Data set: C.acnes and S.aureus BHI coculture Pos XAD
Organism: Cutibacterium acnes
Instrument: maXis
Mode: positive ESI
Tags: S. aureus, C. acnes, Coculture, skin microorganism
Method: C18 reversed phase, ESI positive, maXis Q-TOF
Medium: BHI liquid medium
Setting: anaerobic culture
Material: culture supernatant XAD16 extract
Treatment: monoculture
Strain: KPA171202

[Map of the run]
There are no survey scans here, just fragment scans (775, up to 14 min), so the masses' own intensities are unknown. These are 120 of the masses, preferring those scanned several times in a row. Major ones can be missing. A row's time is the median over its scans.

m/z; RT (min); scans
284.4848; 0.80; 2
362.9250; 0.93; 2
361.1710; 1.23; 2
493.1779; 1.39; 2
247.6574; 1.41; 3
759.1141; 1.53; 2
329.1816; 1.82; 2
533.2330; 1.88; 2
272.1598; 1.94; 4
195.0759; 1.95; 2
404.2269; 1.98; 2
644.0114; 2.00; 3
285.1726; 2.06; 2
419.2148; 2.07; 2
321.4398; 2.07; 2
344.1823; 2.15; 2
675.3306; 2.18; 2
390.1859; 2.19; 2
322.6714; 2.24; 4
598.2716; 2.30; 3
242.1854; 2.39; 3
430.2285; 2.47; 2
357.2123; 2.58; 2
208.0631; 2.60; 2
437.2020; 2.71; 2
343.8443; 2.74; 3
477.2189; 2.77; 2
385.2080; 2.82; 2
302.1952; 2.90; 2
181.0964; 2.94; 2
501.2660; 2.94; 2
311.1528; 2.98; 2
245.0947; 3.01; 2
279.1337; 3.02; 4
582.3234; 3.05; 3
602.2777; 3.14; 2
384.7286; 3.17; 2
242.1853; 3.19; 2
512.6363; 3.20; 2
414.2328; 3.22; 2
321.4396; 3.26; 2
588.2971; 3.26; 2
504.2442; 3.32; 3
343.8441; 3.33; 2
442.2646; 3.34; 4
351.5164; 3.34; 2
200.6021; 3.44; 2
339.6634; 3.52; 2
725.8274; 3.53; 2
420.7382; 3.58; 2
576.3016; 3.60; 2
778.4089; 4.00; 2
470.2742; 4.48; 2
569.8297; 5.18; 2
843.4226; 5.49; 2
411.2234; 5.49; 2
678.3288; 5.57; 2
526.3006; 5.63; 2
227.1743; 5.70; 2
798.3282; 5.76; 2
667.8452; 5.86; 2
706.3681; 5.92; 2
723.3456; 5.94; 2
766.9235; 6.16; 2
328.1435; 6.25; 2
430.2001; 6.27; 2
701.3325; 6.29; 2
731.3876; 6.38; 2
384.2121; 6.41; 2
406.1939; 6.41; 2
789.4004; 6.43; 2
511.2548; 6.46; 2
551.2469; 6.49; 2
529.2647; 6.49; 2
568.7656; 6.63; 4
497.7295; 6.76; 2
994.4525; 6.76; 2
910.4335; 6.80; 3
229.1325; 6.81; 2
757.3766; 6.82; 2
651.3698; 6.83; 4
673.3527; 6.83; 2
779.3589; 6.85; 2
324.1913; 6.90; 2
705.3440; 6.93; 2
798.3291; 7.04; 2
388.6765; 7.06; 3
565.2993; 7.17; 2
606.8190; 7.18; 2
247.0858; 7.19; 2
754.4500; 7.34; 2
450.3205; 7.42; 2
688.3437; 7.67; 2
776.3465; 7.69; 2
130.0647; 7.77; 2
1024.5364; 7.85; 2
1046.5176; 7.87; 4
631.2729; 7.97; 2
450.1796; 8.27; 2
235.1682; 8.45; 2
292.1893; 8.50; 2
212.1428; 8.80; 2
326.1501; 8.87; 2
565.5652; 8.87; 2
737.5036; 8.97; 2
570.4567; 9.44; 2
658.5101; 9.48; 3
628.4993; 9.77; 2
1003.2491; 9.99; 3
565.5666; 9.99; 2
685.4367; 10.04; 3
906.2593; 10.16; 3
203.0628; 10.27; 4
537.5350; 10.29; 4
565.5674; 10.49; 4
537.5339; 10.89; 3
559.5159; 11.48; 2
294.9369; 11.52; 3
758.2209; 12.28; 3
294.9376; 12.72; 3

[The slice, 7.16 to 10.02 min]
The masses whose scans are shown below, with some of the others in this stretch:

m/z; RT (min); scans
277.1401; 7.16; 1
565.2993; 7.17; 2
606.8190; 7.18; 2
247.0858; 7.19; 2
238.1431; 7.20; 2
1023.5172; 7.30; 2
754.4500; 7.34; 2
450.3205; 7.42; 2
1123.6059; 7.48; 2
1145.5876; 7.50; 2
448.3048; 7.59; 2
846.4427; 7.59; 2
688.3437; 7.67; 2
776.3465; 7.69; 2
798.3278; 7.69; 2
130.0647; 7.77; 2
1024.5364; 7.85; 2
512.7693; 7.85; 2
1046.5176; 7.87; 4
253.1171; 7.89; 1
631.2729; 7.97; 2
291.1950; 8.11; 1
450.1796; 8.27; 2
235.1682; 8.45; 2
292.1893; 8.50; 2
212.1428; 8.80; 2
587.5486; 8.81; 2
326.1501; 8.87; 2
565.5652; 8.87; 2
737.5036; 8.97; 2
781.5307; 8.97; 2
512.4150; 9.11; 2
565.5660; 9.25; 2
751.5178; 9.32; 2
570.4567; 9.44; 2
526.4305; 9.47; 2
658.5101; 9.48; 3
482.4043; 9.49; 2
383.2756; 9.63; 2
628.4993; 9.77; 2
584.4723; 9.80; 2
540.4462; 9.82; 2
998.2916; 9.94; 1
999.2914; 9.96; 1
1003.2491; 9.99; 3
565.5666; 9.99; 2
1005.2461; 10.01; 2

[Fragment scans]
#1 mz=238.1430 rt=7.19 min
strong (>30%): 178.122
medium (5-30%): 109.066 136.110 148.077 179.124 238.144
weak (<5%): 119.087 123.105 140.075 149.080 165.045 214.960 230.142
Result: Ion C13H20NO3+, likely [M+H]+ of C13H19NO3; structure open. This scan alone may not settle the call.
Assigned peaks: 178.122 = C11H16NO+ (loss of C2H4O2); 238.144 = C13H20NO3+ (precursor)

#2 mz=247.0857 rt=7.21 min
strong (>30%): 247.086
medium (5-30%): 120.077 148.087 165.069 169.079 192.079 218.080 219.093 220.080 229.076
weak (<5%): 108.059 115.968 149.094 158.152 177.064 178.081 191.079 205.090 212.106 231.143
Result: Ion C16H11N2O+, likely [M+H]+ of C16H10N2O; structure open.

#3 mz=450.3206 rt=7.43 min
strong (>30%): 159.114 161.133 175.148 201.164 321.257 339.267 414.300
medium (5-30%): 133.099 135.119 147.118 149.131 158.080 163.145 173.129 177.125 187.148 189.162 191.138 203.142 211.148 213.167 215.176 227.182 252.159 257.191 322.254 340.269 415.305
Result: Tentatively Glycoursodeoxycholic acid, CC(CCC(=O)NCC(=O)O)C1CCC2C3C(O)CC4CC(O)CCC4(C)C3CCC12C (C26H43NO5, [M+H]+). Likely class: Steroids and steroid derivatives.
Assigned peaks: 158.080 = C7H12NO3+; 161.133 = C12H17+; 175.148 = C13H19+; 187.148 = C14H19+; 201.164 = C15H21+; 203.142 = C14H19O+; 211.148 = C16H19+; 252.159 = C14H22NO3+; 257.191 = C18H25O+; 321.257 = C24H33+; 322.254 = C23H32N+; 339.267 = C24H35O+; 414.300 = C26H40NO3+ (loss of 2 H2O)
Ranked candidates for C26H43NO5 [M+H]+: 64% Glycoursodeoxycholic acid, CC(CCC(=O)NCC(=O)O)C1CCC2C3C(O)CC4CC(O)CCC4(C)C3CCC12C; 3% glycodeoxycholic acid, CC(CCC(=O)NCC(=O)O)C1CCC2C3CCC4CC(O)CCC4(C)C3CC(O)C12C; 33% none of these

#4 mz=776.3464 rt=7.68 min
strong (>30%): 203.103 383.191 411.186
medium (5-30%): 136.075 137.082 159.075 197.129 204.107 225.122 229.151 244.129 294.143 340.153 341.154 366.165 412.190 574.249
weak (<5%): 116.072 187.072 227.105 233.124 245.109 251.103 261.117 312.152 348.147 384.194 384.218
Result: Ion C35H50N7O13+, likely [M+H]+ of C35H49N7O13; structure open. Likely class: Polypeptides.
Assigned peaks: 136.075 = C8H10NO+; 159.075 = C6H11N2O3+; 225.122 = C11H17N2O3+; 233.124 = C8H17N4O4+; 245.109 = C5H17N4O7+; 294.143 = C14H20N3O4+
Ranked candidates for C35H49N7O13 [M+H]+: 10% CC(C)CC(NC(=O)C1CCC(=O)N1)C(=O)NC(CC(=O)O)C(=O)NC(C)C(=O)NC(Cc1ccc(O)cc1)C(=O)N1CCCC1C(=O)NC(CO)C(=O)O (in silico); 90% none of these

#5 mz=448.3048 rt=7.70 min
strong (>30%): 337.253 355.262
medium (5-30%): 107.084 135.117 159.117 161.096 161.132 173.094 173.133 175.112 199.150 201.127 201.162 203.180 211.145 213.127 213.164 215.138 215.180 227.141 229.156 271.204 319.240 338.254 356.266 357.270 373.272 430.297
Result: Composition C26H42NO5+; not identified further. Likely class: Steroids and steroid derivatives.
Assigned peaks: 135.117 = C10H15+; 159.117 = C12H15+; 161.096 = C11H13O+; 161.132 = C12H17+; 173.133 = C13H17+; 175.112 = C12H15O+; 201.127 = C14H17O+; 203.180 = C15H23+; 213.127 = C15H17O+; 213.164 = C16H21+; 215.180 = C16H23+; 227.141 = C16H19O+; 271.204 = C19H27O+; 319.240 = C24H31+; 337.253 = C24H33O+; 355.262 = C24H35O2+ (loss of C2H7NO3); 373.272 = C24H37O3+ (loss of C2H5NO2); 430.297 = C26H40NO4+ (loss of H2O)

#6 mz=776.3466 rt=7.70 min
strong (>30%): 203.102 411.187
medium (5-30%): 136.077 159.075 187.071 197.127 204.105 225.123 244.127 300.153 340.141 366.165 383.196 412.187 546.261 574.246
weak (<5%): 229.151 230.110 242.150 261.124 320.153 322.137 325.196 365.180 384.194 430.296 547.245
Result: Ion C35H50N7O13+, likely [M+H]+ of C35H49N7O13; structure open. Likely class: Polypeptides.
Assigned peaks: 159.075 = C6H11N2O3+; 203.102 = C8H15N2O4+; 225.123 = C11H17N2O3+; 261.124 = C14H17N2O3+

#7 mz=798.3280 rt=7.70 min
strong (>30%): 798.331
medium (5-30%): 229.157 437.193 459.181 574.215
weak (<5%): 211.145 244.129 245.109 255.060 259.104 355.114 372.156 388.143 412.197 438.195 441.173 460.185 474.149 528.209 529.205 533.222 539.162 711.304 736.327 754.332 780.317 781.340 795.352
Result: Elutes with scan 4, and together they fit one molecule, C35H49N7O13, as [M+H]+ there and [M+Na]+ here. That would make the ion C35H49N7NaO13+.
Assigned peaks: 736.327 = C34H47N7NaO10+ (loss of CH2O3); 780.317 = C35H47N7NaO12+ (loss of H2O); 798.331 = C35H49N7NaO13+ (precursor)

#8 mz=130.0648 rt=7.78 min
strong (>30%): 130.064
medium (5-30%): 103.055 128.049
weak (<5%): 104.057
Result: Composition C9H8N+; not identified further.
Assigned peaks: 103.055 = C8H7+ (loss of HCN); 130.064 = C9H8N+ (precursor)

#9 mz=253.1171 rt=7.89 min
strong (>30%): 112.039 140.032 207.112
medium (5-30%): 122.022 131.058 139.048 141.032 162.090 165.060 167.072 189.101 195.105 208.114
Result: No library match. Formula: undetermined. Mass differences fit CH2O2 to 207.112. By mass alone: 112.039 C5H6NO2+.

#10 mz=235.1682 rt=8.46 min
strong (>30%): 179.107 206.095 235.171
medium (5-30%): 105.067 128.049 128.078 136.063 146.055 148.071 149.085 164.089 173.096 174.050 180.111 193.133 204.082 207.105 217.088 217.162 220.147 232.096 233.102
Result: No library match. Formula: undetermined. Mass differences fit C4H8 to 179.107.

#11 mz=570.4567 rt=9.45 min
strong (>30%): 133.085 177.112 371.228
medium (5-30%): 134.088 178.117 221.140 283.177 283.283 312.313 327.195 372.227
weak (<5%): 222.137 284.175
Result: Ion C29H64NO9+, likely [M+NH4]+ of C29H60O9; structure open. Likely class: Organooxygen compounds.
Assigned peaks: 133.085 = C6H13O3+; 177.112 = C8H17O4+; 221.140 = C13H19NO2+•; 371.228 = C16H35O9+
Ranked candidates for C29H60O9 [M+NH4]+: 27% CCCCCCCCCCCC(C)OCCOCCOCCOCCOCCOCCOCCOCCO; 18% CCCCCCCCCCCCCOCCOCCOCCOCCOCCOCCOCCOCCO; 55% none of these

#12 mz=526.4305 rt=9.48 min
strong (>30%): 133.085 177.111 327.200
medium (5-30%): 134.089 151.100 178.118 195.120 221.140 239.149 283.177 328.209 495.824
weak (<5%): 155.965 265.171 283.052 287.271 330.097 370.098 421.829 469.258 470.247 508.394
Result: Tentative composition C27H60NO8+. The call may need more than this one scan.
Assigned peaks: 239.149 = C10H23O6+; 327.200 = C14H31O8+
Ranked candidates for C27H56O8 [M+NH4]+: 7% CCCCCCCCCCCCCOCCOCCOCCOCCOCCOCCOCCO; 6% CCCCCCCCCCCC(C)OCCOCCOCCOCCOCCOCCOCCO (in silico); 3% CC(C)CCCCCCCCCCOCCOCCOCCOCCOCCOCCOCCO; 84% none of these

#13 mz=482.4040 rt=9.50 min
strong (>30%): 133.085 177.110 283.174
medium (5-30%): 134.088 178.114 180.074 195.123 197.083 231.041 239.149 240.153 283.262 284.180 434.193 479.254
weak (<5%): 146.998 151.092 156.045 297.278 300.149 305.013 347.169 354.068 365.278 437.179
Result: Tentative composition C25H56NO7+. The call may need more than this one scan.
Assigned peaks: 195.123 = C8H19O5+; 239.149 = C10H23O6+; 283.174 = C12H27O7+
Ranked candidates for C25H52O7 [M+NH4]+: 12% CCCCCCCCCCCCCOCCOCCOCCOCCOCCOCCO; 5% CCCCCCCCCCCC(C)OCCOCCOCCOCCOCCOCCO (in silico); 83% none of these

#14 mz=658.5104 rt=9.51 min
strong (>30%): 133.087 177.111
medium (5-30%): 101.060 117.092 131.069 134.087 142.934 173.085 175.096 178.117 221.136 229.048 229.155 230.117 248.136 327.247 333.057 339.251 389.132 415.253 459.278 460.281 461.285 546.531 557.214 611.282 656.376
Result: Tentative composition C33H72NO11+. This scan alone may not settle the call.

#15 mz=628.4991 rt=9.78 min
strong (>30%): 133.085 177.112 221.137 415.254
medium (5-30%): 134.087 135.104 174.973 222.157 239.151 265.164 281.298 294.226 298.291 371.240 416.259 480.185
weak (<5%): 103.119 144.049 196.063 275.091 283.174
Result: Ion C32H70NO10+, likely [M+NH4]+ of C32H66O10; structure open. Likely class: Organooxygen compounds.
Assigned peaks: 133.085 = C6H13O3+; 177.112 = C8H17O4+; 221.137 = C10H21O5+; 265.164 = C12H25O6+; 283.174 = C12H27O7+; 294.226 = C14H32NO5+; 415.254 = C18H39O10+
Ranked candidates for C32H66O10 [M+NH4]+: 51% CCCCCCCCCCCCCCOCCOCCOCCOCCOCCOCCOCCOCCOCCO; 49% none of these

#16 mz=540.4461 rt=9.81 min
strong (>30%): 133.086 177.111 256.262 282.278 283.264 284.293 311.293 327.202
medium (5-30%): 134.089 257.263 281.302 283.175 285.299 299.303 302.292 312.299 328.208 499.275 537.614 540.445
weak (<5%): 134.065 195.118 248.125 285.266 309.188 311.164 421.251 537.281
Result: Tentative composition C28H62NO8+.
Assigned peaks: 195.118 = C15H15+; 256.262 = C16H34NO+; 282.278 = C18H36NO+; 283.175 = C12H27O7+; 283.264 = C18H35O2+; 284.293 = C18H38NO+; 327.202 = C14H31O8+; 540.445 = C28H62NO8+ (precursor)

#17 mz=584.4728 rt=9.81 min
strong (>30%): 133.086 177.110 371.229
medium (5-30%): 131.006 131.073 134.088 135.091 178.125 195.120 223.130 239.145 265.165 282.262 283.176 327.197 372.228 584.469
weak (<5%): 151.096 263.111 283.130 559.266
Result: Tentatively CCCCCCCCCCCCCCOCCOCCOCCOCCOCCOCCOCCOCCO or a related isomer (C30H62O9, [M+NH4]+). This scan alone may not settle the call.
Assigned peaks: 133.086 = C6H13O3+; 151.096 = C6H15O4+; 263.111 = C11H19O7+; 265.165 = C12H25O6+; 283.176 = C12H27O7+; 371.229 = C16H35O9+; 584.469 = C30H66NO9+ (precursor)

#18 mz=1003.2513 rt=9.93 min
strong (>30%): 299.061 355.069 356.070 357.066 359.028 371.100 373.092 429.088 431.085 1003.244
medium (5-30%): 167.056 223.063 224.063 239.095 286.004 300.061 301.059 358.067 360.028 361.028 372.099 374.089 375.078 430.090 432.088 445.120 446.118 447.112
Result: Reads as siloxane background ion. This scan alone may not settle the call.

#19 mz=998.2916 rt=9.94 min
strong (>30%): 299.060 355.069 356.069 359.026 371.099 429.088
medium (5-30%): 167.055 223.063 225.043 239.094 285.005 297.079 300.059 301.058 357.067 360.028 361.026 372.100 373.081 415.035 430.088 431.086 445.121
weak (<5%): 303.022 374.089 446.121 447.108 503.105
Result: Reads as siloxane background ion.

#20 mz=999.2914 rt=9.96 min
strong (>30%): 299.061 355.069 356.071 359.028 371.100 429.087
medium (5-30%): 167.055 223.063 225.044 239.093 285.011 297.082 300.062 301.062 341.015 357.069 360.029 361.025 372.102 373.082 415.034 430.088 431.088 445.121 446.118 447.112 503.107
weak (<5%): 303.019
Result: Reads as siloxane background ion.

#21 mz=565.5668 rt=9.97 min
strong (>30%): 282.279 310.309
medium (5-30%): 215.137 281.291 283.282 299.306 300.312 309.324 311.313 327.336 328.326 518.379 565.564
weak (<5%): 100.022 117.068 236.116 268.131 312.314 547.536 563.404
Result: Likely N-[2-(hexadecanoylamino)ethyl]octadecanamide, CCCCCCCCCCCCCCCCCC(=O)NCCNC(=O)CCCCCCCCCCCCCCC or a close isomer (C36H72N2O2, [M+H]+). Likely class: Fatty Acyls.
Assigned peaks: 282.279 = C18H36NO+; 299.306 = C18H39N2O+; 309.324 = C20H41N2+; 310.309 = C20H40NO+; 327.336 = C20H43N2O+; 565.564 = C36H73N2O2+ (precursor)

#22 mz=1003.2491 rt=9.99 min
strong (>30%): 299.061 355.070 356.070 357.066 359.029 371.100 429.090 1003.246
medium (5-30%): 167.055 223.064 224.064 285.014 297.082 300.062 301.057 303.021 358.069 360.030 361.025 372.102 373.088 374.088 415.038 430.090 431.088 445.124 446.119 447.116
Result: Reads as siloxane background ion.

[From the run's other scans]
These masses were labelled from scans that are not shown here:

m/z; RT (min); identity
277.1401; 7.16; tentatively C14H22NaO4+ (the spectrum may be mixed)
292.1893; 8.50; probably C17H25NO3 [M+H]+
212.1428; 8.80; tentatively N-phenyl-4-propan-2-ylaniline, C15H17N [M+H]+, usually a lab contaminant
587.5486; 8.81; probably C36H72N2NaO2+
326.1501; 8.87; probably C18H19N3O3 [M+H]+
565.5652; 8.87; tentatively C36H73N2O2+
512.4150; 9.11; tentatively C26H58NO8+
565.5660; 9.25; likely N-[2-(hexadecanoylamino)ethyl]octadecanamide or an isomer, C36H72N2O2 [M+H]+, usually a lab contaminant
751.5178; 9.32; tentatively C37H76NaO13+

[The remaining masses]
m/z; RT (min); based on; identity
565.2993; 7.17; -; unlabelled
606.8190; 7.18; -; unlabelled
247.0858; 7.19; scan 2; probably C16H10N2O [M+H]+
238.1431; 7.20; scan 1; probably C13H19NO3 [M+H]+
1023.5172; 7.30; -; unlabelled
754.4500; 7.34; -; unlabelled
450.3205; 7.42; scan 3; tentatively Glycoursodeoxycholic acid, C26H43NO5 [M+H]+
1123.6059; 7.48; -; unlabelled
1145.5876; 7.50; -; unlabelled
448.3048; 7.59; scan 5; C26H42NO5+
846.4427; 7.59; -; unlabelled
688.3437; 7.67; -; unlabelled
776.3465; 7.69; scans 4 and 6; probably C35H49N7O13 [M+H]+
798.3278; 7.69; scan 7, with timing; probably [M+Na]+ of the molecule that gives 776.3465 (C35H49N7O13)
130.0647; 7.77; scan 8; C9H8N+
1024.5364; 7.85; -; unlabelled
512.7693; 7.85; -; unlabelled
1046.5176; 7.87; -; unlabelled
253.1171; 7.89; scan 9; unlabelled
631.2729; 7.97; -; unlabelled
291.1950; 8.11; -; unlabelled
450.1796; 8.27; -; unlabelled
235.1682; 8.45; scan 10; unlabelled
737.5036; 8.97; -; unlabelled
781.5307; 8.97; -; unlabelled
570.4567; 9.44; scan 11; probably C29H60O9 [M+NH4]+
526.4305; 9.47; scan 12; tentatively C27H60NO8+
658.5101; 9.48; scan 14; tentatively C33H72NO11+
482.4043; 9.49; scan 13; tentatively C25H56NO7+
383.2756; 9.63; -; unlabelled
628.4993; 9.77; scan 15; probably C32H66O10 [M+NH4]+, in a PEG-type series, so probably a contaminant
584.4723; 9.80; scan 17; tentatively CCCCCCCCCCCCCCOCCOCCOCCOCCOCCOCCOCCOCCO or an isomer, C30H62O9 [M+NH4]+, usually a lab contaminant
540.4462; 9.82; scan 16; tentatively C28H62NO8+, in a PEG-type series, so probably a contaminant
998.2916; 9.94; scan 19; probably a siloxane background ion
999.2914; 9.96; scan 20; probably a siloxane background ion
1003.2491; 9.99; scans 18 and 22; probably a siloxane background ion
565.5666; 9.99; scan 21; likely N-[2-(hexadecanoylamino)ethyl]octadecanamide or an isomer, C36H72N2O2 [M+H]+, usually a lab contaminant
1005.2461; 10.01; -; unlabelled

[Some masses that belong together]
- At 7.69 min, 2 masses probably come from one molecule, C35H49N7O13: 776.3465 [M+H]+ and 798.3278 [M+Na]+.